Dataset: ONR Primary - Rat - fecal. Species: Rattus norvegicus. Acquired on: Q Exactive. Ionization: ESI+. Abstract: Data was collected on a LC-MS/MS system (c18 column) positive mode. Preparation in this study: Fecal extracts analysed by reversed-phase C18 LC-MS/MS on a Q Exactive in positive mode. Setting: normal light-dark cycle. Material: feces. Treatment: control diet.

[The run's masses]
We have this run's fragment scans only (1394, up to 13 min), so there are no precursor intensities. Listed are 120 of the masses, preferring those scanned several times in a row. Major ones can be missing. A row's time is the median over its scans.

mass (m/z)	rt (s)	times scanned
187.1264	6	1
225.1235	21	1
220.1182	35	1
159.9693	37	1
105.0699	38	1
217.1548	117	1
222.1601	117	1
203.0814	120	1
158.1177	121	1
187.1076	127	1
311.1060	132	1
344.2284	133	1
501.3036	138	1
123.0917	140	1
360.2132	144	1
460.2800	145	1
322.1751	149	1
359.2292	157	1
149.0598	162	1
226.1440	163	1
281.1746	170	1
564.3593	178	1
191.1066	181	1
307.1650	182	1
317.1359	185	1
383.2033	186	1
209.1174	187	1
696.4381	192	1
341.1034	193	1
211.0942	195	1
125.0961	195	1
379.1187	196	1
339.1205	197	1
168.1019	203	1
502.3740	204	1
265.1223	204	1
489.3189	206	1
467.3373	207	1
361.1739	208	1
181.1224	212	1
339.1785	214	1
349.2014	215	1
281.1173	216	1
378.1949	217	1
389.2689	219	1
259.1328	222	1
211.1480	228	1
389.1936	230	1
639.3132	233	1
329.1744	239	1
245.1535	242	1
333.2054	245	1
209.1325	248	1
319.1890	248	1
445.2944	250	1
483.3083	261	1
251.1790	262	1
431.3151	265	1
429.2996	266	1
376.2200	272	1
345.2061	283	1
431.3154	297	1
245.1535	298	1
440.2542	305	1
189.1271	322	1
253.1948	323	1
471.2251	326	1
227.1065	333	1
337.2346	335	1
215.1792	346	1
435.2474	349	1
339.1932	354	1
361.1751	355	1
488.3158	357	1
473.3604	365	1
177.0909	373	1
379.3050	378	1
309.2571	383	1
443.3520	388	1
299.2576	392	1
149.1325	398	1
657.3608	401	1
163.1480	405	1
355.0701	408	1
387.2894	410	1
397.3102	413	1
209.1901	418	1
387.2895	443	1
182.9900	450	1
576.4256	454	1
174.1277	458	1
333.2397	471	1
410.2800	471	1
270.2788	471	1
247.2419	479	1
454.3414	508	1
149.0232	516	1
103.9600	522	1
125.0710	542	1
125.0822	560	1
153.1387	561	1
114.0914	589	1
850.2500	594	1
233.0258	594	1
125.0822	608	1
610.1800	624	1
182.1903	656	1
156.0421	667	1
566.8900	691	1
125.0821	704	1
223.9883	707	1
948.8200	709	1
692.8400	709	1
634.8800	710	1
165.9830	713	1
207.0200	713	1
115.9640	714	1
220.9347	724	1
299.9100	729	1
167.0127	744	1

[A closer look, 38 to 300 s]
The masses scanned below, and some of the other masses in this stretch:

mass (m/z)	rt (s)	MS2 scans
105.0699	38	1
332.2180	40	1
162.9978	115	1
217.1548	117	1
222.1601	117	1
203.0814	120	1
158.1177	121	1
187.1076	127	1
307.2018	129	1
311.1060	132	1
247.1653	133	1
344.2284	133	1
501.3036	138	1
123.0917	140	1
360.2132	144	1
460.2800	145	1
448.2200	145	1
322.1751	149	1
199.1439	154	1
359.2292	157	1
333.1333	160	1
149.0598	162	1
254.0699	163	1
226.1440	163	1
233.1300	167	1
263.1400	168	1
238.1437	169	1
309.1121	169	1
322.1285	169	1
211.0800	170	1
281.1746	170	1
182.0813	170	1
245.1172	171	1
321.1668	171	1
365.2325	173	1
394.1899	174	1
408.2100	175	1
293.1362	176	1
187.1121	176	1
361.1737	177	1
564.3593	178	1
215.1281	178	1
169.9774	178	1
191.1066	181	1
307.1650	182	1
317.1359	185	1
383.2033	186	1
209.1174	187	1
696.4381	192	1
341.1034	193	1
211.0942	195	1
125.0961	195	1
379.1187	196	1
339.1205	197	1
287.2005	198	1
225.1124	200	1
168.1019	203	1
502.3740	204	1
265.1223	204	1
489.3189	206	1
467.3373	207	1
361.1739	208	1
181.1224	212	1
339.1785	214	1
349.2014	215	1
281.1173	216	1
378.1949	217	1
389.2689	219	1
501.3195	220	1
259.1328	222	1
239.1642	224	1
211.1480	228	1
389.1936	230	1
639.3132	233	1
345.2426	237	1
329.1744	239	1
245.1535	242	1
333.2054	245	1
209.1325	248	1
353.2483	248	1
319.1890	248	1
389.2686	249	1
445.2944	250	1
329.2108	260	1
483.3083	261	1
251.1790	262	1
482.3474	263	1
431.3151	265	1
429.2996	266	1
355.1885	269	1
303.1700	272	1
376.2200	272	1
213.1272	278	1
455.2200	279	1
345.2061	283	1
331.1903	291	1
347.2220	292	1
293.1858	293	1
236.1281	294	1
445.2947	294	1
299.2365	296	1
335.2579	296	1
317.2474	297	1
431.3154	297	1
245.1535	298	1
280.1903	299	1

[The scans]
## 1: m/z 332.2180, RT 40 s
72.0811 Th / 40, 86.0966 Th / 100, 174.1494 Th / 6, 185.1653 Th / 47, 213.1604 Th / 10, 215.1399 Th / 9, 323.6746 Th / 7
C15H30N3O5+; most likely C15H29N3O5 as [M+H]+. No structure assigned. Confidence 0.97.
Structure candidates for C15H29N3O5 [M+H]+, most likely first:
Leu-Val-Thr, CC(C)CC(N)C(=O)NC(C(=O)NC(C(=O)O)C(C)O)C(C)C 0.09
Ile-Val-Thr, CCC(C)C(N)C(=O)NC(C(=O)NC(C(=O)O)C(C)O)C(C)C 0.03
other 0.88
Assigned peaks:
72.0811 C4H10N+
86.0966 C5H12N+
174.1494 C9H20NO2+ (C6H10N2O3 lost)
185.1653 C10H21N2O+ (C5H9NO4 lost)
213.1604 C11H21N2O2+ (C4H9NO3 lost)
215.1399 C10H19N2O3+ (C5H11NO2 lost)

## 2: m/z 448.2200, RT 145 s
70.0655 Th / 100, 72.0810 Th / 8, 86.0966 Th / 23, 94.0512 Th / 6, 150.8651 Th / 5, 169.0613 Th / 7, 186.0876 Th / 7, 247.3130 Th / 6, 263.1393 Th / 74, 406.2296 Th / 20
C21H30N5O6+; most likely C21H29N5O6 as [M+H]+. No structure assigned. Confidence 0.97.
Structure candidates for C21H29N5O6 [M+H]+, most likely first:
CC(NC(=O)C(N)CC(N)=O)C(=O)N1CCCC1C(=O)NC(Cc1ccccc1)C(=O)O (in silico) 0.13
NCC(=O)NC(CCC(N)=O)C(=O)N1CCCC1C(=O)NC(Cc1ccccc1)C(=O)O 0.10
other 0.77
Assigned peaks:
70.0655 C4H8N+
72.0810 C4H10N+
86.0966 C5H12N+
169.0613 C7H9N2O3+
186.0876 C7H12N3O3+
263.1393 C14H19N2O3+ (C7H11N3O3 lost)

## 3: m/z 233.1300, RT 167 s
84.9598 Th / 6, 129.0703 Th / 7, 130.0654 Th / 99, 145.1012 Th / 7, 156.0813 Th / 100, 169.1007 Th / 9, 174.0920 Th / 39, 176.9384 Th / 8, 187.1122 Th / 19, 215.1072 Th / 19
By mass alone: 169.1007 C13H13+, 156.0813 C11H10N+, 145.1012 C11H13+, 130.0654 C9H8N+, 129.0703 C10H9+. Possible markers: 130.0654 (indole methylene).

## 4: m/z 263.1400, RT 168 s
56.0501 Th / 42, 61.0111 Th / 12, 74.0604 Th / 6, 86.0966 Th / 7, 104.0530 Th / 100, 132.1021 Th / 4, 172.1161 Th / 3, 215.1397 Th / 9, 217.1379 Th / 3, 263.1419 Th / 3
By mass alone: 86.0966 C5H12N+, 74.0604 C3H8NO+, 56.0501 C3H6N+.

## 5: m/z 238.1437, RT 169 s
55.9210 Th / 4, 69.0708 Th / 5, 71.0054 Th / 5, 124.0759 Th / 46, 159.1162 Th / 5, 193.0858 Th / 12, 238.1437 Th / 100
C13H20NO3+; most likely C13H19NO3 as [M+H]+. No structure assigned. Confidence 0.87.
Assigned peaks:
69.0708 C5H9+ (C8H11NO3 lost)
124.0759 C7H10NO+ (C6H10O2 lost)
159.1162 C12H15+ (CH5NO3 lost)
193.0858 C11H13O3+ (C2H7N lost)
238.1437 precursor

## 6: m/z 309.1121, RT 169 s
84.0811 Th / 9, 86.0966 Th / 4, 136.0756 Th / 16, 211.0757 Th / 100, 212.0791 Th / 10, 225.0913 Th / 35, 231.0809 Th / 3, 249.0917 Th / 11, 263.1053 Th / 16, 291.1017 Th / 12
Losses from the precursor: H2O to 291.1017, C2H4O2 to 249.0917. By mass alone: 84.0811 C5H10N+. Candidate ion formulas, none certain: C11H21N2O6S+ 0.32.

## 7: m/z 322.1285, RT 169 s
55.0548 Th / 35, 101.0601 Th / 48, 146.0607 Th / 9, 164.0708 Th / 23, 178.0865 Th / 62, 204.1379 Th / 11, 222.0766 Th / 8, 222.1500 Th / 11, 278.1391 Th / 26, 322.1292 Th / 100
Composition C16H20NO6+; not identified further. Confidence 0.98.
Assigned peaks:
55.0548 C4H7+
101.0601 C5H9O2+
146.0607 C9H8NO+ (C7H12O5 lost)
164.0708 C9H10NO2+ (C7H10O4 lost)
178.0865 C10H12NO2+ (C6H8O4 lost)
204.1379 C13H18NO+ (C3H2O5 lost)
222.0766 C11H12NO4+ (C5H8O2 lost)
222.1500 C13H20NO2+ (C3O4 lost)
278.1391 C15H20NO4+ (CO2 lost)
322.1292 precursor

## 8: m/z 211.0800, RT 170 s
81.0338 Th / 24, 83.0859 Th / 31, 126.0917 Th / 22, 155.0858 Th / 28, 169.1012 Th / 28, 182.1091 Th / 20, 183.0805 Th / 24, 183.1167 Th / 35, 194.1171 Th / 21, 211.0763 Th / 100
By mass alone: 83.0859 C6H11+, 81.0338 C5H5O+.

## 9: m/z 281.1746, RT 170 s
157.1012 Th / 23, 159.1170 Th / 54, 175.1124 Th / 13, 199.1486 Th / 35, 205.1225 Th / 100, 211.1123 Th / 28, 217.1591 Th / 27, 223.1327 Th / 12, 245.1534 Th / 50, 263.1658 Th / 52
C16H25O4+; most likely C16H24O4 as [M+H]+. No structure assigned. Confidence 0.71.
Structure candidates for C16H24O4 [M+H]+, most likely first:
CC1CCCC=CC2CC(O)CC2C(O)C=CC(=O)O1 0.11
CC1CCC2C(C)C(=O)OC34CC23C1CCC(C)(O)O4 0.11
other 0.78
Assigned peaks:
159.1170 C12H15+ (C4H10O4 lost)
175.1124 C12H15O+ (C4H10O3 lost)
199.1486 C15H19+
205.1225 C13H17O2+ (C3H8O2 lost)
211.1123 C15H15O+
217.1591 C15H21O+ (CH2O2 + H2O lost)
223.1327 C13H19O3+ (C3H6O lost)
245.1534 C16H21O2+ (2 H2O lost)
263.1658 C16H23O3+ (H2O lost)

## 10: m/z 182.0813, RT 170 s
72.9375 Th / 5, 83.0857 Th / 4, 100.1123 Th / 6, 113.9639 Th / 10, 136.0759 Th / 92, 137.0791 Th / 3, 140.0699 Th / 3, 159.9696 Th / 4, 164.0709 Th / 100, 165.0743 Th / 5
C9H12NO3+; most likely C9H11NO3 as [M+H]+. No structure assigned. Confidence 0.86.
Structure candidates for C9H11NO3 [M+H]+, most likely first:
Tyrosine, NC(Cc1ccc(O)cc1)C(=O)O 0.13
other 0.87
Assigned peaks:
83.0857 C6H11+ (C3HNO3 lost)
136.0759 C8H10NO+ (CH2O2 lost)
164.0709 C9H10NO2+ (H2O lost)

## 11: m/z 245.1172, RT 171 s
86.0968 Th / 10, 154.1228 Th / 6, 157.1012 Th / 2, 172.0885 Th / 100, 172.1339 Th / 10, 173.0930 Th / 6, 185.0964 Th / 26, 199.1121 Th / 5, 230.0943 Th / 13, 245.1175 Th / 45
C15H17O3+; most likely C15H16O3 as [M+H]+. No structure assigned. Confidence 0.88.
Assigned peaks:
172.0885 C12H12O+•
185.0964 C13H13O+ (C2H4O2 lost)
199.1121 C14H15O+ (CH2O2 lost)
230.0943 C14H14O3+•
245.1175 precursor

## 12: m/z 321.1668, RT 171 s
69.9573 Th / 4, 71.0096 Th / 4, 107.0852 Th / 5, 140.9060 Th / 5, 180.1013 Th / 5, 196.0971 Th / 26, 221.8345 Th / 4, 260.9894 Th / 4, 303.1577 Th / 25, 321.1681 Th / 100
Tentative composition C16H26NaO5+. Another ion of the same compound would help confirm this.

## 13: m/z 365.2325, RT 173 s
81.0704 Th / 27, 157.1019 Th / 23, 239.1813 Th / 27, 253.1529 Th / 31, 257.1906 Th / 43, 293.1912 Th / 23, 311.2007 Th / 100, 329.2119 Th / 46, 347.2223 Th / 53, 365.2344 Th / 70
Losses from the precursor: H2O to 347.2223, 2 H2O to 329.2119, 3 H2O to 311.2007. By mass alone: 157.1019 C12H13+, 81.0704 C6H9+.

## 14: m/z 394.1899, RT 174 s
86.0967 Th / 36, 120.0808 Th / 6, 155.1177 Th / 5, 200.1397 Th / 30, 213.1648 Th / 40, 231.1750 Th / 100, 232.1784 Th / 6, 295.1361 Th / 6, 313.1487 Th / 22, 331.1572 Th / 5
By mass alone: 120.0808 C8H10N+, 86.0967 C5H12N+. Possible markers: 86.0967 (leucine or isoleucine immonium).

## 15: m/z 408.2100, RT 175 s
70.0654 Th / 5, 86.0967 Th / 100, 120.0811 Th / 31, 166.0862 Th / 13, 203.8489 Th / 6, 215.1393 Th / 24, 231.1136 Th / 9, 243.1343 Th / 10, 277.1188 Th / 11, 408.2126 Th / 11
Tentatively Ile-Glu-Phe, CCC(C)C(N)C(=O)NC(CCC(=O)O)C(=O)NC(Cc1ccccc1)C(=O)O or a related isomer (C20H29N3O6, [M+H]+). Confidence 0.52.
Structure candidates for C20H29N3O6 [M+H]+, most likely first:
Ile-Glu-Phe, CCC(C)C(N)C(=O)NC(CCC(=O)O)C(=O)NC(Cc1ccccc1)C(=O)O 0.34
Leu-Glu-Phe, CC(C)CC(N)C(=O)NC(CCC(=O)O)C(=O)NC(Cc1ccccc1)C(=O)O 0.09
Glu-Ile-Phe, CCC(C)C(NC(=O)C(N)CCC(=O)O)C(=O)NC(Cc1ccccc1)C(=O)O 0.04
other 0.53
Assigned peaks:
70.0654 C4H8N+
86.0967 C5H12N+
120.0811 C8H10N+
166.0862 C9H12NO2+
215.1393 C10H19N2O3+ (C10H11NO3 lost)
231.1136 C13H15N2O2+ (C7H15NO4 lost)
243.1343 C11H19N2O4+ (C9H11NO2 lost)
277.1188 C14H17N2O4+ (C6H13NO2 lost)
408.2126 precursor

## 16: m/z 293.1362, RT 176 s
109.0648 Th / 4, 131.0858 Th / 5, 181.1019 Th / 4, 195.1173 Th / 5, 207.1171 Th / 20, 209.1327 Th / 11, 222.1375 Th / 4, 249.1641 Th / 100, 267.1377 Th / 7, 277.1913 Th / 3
Composition C14H22NaO5+; not identified further. Another ion of the same compound would help confirm this. Much of the strong signal is not assigned to this ion.

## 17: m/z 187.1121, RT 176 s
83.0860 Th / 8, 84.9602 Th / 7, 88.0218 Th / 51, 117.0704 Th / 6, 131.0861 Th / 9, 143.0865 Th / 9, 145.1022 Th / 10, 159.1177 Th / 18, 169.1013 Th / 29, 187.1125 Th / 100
Composition C13H15O+; not identified further. Confidence 0.99.
Assigned peaks:
83.0860 C6H11+ (C7H4O lost)
117.0704 C9H9+ (C4H6O lost)
131.0861 C10H11+ (C3H4O lost)
143.0865 C11H11+ (C2H4O lost)
145.1022 C11H13+ (C2H2O lost)
159.1177 C12H15+ (CO lost)
169.1013 C13H13+ (H2O lost)
187.1125 precursor

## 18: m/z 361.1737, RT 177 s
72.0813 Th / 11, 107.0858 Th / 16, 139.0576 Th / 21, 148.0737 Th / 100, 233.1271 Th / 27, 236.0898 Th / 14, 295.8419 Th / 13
By mass alone: 107.0858 C8H11+, 72.0813 C4H10N+.

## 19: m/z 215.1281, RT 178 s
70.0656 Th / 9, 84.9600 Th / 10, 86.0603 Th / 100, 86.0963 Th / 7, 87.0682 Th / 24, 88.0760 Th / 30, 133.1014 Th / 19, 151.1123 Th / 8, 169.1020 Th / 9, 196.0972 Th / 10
Composition C11H19O4+; not identified further. A better scan would help confirm this. Much of the strong signal is not assigned to this ion.

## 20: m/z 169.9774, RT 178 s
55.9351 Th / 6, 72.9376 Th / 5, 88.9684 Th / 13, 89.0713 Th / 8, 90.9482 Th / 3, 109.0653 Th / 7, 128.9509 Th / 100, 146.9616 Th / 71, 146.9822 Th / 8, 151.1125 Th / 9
Likely inorganic or metal-containing ion. Confidence 0.80.

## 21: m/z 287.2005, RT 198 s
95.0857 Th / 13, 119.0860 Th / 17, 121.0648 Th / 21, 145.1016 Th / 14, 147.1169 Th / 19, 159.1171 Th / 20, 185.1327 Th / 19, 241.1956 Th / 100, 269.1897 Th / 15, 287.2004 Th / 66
Composition C19H27O2+; not identified further. Confidence 1.00.
Assigned peaks:
95.0857 C7H11+ (C12H16O2 lost)
119.0860 C9H11+ (C10H16O2 lost)
121.0648 C8H9O+ (C11H18O lost)
145.1016 C11H13+ (C8H14O2 lost)
147.1169 C11H15+ (C8H12O2 lost)
159.1171 C12H15+ (C7H12O2 lost)
185.1327 C14H17+ (C5H10O2 lost)
241.1956 C18H25+ (CH2O2 lost)
269.1897 C19H25O+ (H2O lost)
287.2004 precursor

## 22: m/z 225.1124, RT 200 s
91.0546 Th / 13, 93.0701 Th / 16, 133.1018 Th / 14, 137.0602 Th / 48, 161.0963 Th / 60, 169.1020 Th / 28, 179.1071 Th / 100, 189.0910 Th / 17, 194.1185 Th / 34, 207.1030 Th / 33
C12H17O4+; most likely C12H16O4 as [M+H]+. No structure assigned. Confidence 0.95.
Structure candidates for C12H16O4 [M+H]+, most likely first:
Senkyunolide-H, CCCC=C1OC(=O)C2=C1CCC(O)C2O 0.29
Vibralactone J, CC(C)=CCC(CC1=CC(=O)OC1)C(=O)O 0.04
other 0.67
Assigned peaks:
91.0546 C7H7+ (C5H10O4 lost)
93.0701 C7H9+ (C5H8O4 lost)
133.1018 C10H13+ (C2H4O4 lost)
137.0602 C8H9O2+ (C4H8O2 lost)
161.0963 C11H13O+ (CH2O2 + H2O lost)
179.1071 C11H15O2+ (CH2O2 lost)
189.0910 C12H13O2+ (2 H2O lost)
207.1030 C12H15O3+ (H2O lost)

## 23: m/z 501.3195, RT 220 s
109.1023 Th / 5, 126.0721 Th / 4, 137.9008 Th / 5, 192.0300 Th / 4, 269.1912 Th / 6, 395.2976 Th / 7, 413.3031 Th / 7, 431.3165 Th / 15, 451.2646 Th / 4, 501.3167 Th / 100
No confident match or formula.

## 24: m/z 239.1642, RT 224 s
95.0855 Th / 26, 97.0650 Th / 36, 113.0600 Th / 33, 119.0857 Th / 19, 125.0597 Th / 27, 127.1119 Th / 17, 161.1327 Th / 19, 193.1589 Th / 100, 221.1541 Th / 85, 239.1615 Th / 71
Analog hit: 5-(6-Methyl-6-hydroxyheptyl)furan-2(5H)-one | CC(C)(O)CCCCCC1C=CC(=O)O1 | [M+H-H2O]+ | delta +44.0262 | +C2H4O. Ion formula C14H23O3+. The link is tentative.
Assigned peaks:
95.0855 C7H11+ (C7H12O3 lost)
97.0650 C6H9O+ (C8H14O2 lost)
113.0600 C6H9O2+ (C8H14O lost)
119.0857 C9H11+ (C5H12O3 lost)
125.0597 C7H9O2+ (C7H14O lost)
127.1119 C8H15O+ (C6H8O2 lost)
193.1589 C13H21O+ (CH2O2 lost)
221.1541 C14H21O2+ (H2O lost)

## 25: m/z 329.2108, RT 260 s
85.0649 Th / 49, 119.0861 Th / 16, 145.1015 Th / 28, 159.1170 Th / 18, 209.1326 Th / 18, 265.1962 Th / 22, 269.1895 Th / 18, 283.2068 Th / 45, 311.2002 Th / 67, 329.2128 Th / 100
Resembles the [M+H-H2O]+ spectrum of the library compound (CC1(C(=O)O)CCCC2(C)C1CCC13CC(CCC21)C1(CO)OC31, m/z 317.2111); the precursor differs by +C. That gives C21H29O3+. The link is tentative.
Assigned peaks:
119.0861 C9H11+
145.1015 C11H13+ (C10H16O3 lost)
159.1170 C12H15+ (C9H14O3 lost)
209.1326 C16H17+ (C5H12O3 lost)
265.1962 C20H25+ (CH2O2 + H2O lost)
283.2068 C20H27O+ (CH2O2 lost)
311.2002 C21H27O2+ (H2O lost)
329.2128 precursor

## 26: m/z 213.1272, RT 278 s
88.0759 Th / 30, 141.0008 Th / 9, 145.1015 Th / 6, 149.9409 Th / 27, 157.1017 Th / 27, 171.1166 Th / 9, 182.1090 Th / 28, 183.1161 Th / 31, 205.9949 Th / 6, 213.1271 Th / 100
Composition C15H17O+; not identified further. Confidence 0.96.
Assigned peaks:
145.1015 C11H13+ (C4H4O lost)
157.1017 C12H13+ (C3H4O lost)
171.1166 C13H15+ (C2H2O lost)
182.1090 C14H14+•
183.1161 C14H15+ (CH2O lost)
213.1271 precursor

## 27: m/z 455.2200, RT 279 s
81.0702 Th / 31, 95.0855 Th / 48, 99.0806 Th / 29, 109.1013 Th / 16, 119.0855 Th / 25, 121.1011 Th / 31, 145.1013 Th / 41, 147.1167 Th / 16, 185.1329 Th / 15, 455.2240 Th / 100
By mass alone: 147.1167 C11H15+, 145.1013 C11H13+, 121.1011 C9H13+, 119.0855 C9H11+, 109.1013 C8H13+, 99.0806 C6H11O+, 95.0855 C7H11+, 81.0702 C6H9+.

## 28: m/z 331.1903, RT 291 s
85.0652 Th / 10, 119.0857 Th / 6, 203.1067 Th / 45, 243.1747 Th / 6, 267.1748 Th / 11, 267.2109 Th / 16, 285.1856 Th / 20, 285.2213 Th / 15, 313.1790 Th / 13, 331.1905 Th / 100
Composition C20H27O4+; not identified further. Confidence 0.99.
Assigned peaks:
85.0652 C5H9O+
119.0857 C9H11+
203.1067 C13H15O2+ (C7H12O2 lost)
243.1747 C17H23O+ (C3H4O3 lost)
267.1748 C19H23O+ (CH2O2 + H2O lost)
285.1856 C19H25O2+ (CH2O2 lost)
313.1790 C20H25O3+ (H2O lost)
331.1905 precursor

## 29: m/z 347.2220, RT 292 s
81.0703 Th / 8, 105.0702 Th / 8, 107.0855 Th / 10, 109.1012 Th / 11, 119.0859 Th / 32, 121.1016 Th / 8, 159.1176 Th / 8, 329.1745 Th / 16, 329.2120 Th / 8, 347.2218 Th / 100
Composition C21H31O4+; not identified further. Confidence 0.98.
Assigned peaks:
81.0703 C6H9+
105.0702 C8H9+
107.0855 C8H11+
109.1012 C8H13+
119.0859 C9H11+
121.1016 C9H13+
159.1176 C12H15+ (C9H16O4 lost)
329.2120 C21H29O3+ (H2O lost)
347.2218 precursor

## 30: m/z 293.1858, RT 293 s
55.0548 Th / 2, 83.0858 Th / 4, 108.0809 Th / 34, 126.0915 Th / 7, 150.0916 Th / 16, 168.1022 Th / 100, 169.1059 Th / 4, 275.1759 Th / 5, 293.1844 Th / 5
Composition C16H25N2O3+; not identified further. Confidence 0.98.
Assigned peaks:
83.0858 C6H11+
108.0809 C7H10N+ (C9H15NO3 lost)
126.0915 C7H12NO+ (C9H13NO2 lost)
150.0916 C9H12NO+ (C7H13NO2 lost)
168.1022 C9H14NO2+ (C7H11NO lost)
275.1759 C16H23N2O2+ (H2O lost)
293.1844 precursor

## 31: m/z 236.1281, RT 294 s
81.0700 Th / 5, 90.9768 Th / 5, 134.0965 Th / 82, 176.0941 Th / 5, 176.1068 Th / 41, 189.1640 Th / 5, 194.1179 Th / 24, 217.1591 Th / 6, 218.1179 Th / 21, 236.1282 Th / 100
Composition C13H18NO3+; not identified further. Confidence 1.00.
Assigned peaks:
81.0700 C6H9+ (C7H9NO3 lost)
134.0965 C9H12N+ (C4H6O3 lost)
176.1068 C11H14NO+ (C2H4O2 lost)
194.1179 C11H16NO2+ (C2H2O lost)
218.1179 C13H16NO2+ (H2O lost)
236.1282 precursor

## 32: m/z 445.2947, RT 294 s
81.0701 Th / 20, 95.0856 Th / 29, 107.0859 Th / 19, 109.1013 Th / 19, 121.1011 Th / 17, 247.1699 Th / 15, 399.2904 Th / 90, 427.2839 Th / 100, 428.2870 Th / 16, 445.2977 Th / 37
Composition C27H41O5+; not identified further. Confidence 0.99.
Assigned peaks:
81.0701 C6H9+
95.0856 C7H11+
107.0859 C8H11+
109.1013 C8H13+
121.1011 C9H13+
247.1699 C16H23O2+ (C11H18O3 lost)
399.2904 C26H39O3+ (CH2O2 lost)
427.2839 C27H39O4+ (H2O lost)
445.2977 precursor

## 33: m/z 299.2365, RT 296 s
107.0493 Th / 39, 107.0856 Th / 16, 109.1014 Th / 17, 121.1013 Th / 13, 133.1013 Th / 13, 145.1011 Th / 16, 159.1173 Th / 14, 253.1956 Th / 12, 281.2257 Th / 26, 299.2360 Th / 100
Composition C21H31O+; not identified further. Confidence 1.00.
Assigned peaks:
107.0493 C7H7O+ (C14H24 lost)
107.0856 C8H11+ (C13H20O lost)
109.1014 C8H13+ (C13H18O lost)
121.1013 C9H13+ (C12H18O lost)
133.1013 C10H13+ (C11H18O lost)
145.1011 C11H13+ (C10H18O lost)
159.1173 C12H15+ (C9H16O lost)
253.1956 C19H25+ (C2H6O lost)
281.2257 C21H29+ (H2O lost)
299.2360 precursor

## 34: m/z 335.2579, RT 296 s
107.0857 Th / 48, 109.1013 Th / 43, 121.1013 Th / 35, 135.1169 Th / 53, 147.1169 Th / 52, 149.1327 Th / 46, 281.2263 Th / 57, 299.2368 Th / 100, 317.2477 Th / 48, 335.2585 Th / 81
[M+H]+ of C21H34O3. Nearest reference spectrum 11-Keto-pregnanediol, CC(O)C1CCC2C3CCC4CC(O)CCC4(C)C3C(=O)CC12C; the fit is partial, so an isomer is as likely.
Assigned peaks:
107.0857 C8H11+
109.1013 C8H13+
121.1013 C9H13+
135.1169 C10H15+
147.1169 C11H15+ (C10H20O3 lost)
149.1327 C11H17+ (C10H18O3 lost)
281.2263 C21H29+ (3 H2O lost)
299.2368 C21H31O+ (2 H2O lost)
317.2477 C21H33O2+ (H2O lost)
335.2585 precursor

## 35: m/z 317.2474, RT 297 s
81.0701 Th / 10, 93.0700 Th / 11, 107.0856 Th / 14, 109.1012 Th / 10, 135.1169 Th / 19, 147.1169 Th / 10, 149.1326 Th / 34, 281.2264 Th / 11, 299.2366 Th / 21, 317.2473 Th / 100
Appears at about the same time as scan 34, and the two masses fit one molecule, C21H34O3, as [M+H]+ there and [M+H-H2O]+ here. The ion is then C21H33O2+.
Assigned peaks:
81.0701 C6H9+
93.0700 C7H9+
107.0856 C8H11+
109.1012 C8H13+
135.1169 C10H15+ (C11H18O2 lost)
147.1169 C11H15+ (C10H18O2 lost)
149.1326 C11H17+ (C10H16O2 lost)
281.2264 C21H29+ (2 H2O lost)
299.2366 C21H31O+ (H2O lost)
317.2473 precursor

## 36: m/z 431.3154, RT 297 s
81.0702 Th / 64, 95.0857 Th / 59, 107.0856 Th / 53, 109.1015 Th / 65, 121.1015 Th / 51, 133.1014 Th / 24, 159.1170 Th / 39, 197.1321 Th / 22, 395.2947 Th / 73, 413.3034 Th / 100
Composition C27H43O4+; not identified further. Confidence 1.00.
Assigned peaks:
81.0702 C6H9+
95.0857 C7H11+
107.0856 C8H11+
109.1015 C8H13+
121.1015 C9H13+
133.1014 C10H13+
159.1170 C12H15+
197.1321 C15H17+
395.2947 C27H39O2+ (2 H2O lost)
413.3034 C27H41O3+ (H2O lost)

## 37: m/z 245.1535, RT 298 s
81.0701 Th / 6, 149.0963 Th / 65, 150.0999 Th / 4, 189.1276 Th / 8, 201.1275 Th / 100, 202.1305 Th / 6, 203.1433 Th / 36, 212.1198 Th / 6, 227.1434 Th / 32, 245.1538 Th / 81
Composition C16H21O2+; not identified further. Confidence 1.00. Class: Benzopyrans.
Assigned peaks:
81.0701 C6H9+ (C10H12O2 lost)
149.0963 C10H13O+ (C6H8O lost)
189.1276 C13H17O+ (C3H4O lost)
201.1275 C14H17O+ (C2H4O lost)
203.1433 C14H19O+ (C2H2O lost)
227.1434 C16H19O+ (H2O lost)
245.1538 precursor

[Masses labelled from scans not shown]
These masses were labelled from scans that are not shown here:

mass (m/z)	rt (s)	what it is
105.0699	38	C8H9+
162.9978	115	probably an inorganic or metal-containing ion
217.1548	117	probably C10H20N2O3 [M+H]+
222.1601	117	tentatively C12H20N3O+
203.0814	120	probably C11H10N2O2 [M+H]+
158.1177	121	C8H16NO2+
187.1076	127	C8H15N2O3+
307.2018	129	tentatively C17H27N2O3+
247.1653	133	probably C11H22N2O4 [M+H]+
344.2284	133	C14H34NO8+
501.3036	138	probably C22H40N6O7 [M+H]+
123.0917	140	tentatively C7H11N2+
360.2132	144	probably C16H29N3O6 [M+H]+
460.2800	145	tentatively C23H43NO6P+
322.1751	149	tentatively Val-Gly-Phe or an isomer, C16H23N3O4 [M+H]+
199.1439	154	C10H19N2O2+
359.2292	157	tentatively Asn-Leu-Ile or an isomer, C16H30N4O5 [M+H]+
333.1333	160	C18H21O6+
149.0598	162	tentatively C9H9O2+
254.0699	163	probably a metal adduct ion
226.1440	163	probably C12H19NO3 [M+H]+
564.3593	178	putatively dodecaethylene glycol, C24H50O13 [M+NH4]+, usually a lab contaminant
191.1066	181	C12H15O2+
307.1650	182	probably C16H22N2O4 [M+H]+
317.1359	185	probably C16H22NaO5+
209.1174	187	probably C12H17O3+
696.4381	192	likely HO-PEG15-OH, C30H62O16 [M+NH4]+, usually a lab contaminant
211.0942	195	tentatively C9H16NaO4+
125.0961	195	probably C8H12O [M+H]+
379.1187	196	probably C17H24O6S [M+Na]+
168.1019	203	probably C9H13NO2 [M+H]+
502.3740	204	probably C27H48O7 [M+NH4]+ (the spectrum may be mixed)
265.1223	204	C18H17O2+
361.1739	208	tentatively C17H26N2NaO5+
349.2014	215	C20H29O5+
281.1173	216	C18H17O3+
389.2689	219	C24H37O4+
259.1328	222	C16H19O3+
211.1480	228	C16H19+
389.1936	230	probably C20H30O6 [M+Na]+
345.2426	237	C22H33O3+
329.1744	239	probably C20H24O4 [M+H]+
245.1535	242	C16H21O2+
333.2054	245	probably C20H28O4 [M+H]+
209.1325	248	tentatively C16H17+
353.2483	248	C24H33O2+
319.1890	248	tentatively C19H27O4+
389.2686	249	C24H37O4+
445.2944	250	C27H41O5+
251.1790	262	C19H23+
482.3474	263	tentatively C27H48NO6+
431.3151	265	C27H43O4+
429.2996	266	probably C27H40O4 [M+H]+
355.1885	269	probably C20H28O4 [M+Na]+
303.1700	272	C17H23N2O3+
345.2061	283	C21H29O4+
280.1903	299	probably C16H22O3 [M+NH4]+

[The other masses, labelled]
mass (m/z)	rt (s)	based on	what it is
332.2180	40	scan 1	probably C15H29N3O5 [M+H]+
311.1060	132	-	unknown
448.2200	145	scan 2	probably C21H29N5O6 [M+H]+
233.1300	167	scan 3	unknown
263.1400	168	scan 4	unknown
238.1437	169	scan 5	probably C13H19NO3 [M+H]+
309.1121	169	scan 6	unknown
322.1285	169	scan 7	C16H20NO6+
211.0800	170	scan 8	unknown
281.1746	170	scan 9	probably C16H24O4 [M+H]+
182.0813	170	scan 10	probably C9H11NO3 [M+H]+
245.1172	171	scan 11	probably C15H16O3 [M+H]+
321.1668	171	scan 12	tentatively C16H26NaO5+
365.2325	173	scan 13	unknown
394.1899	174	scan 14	unknown
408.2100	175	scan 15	tentatively Ile-Glu-Phe or an isomer, C20H29N3O6 [M+H]+
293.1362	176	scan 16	probably C14H22NaO5+ (the spectrum may be mixed)
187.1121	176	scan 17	C13H15O+
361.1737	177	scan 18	unknown
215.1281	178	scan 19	probably C11H19O4+ (the spectrum may be mixed)
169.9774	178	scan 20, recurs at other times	probably an inorganic or metal-containing ion (perhaps background, or a peak's tail)
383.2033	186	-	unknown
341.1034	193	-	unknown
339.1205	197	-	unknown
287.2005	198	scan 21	C19H27O2+
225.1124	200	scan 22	probably C12H16O4 [M+H]+
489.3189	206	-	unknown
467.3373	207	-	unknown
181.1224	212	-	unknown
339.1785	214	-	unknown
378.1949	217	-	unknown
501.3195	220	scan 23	unknown
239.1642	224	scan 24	C14H23O3+
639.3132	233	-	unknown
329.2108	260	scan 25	C21H29O3+
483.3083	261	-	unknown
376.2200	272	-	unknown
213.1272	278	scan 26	C15H17O+
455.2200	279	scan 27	unknown
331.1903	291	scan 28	C20H27O4+
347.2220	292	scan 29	C21H31O4+
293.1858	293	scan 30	C16H25N2O3+
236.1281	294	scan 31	C13H18NO3+
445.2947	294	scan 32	C27H41O5+
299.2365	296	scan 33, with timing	probably [M+H-2H2O]+ of the molecule that gives 335.2579 (tentatively 11-Keto-pregnanediol or an isomer)
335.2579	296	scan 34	tentatively 11-Keto-pregnanediol or an isomer, C21H34O3 [M+H]+
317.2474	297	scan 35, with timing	probably [M+H-H2O]+ of the molecule that gives 335.2579 (tentatively 11-Keto-pregnanediol or an isomer)
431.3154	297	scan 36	C27H43O4+
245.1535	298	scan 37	C16H21O2+

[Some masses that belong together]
- At 296 s, 3 masses probably come from one molecule, tentatively 11-Keto-pregnanediol or an isomer (C21H34O3): 335.2579 [M+H]+, 317.2474 [M+H-H2O]+ and 299.2365 [M+H-2H2O]+.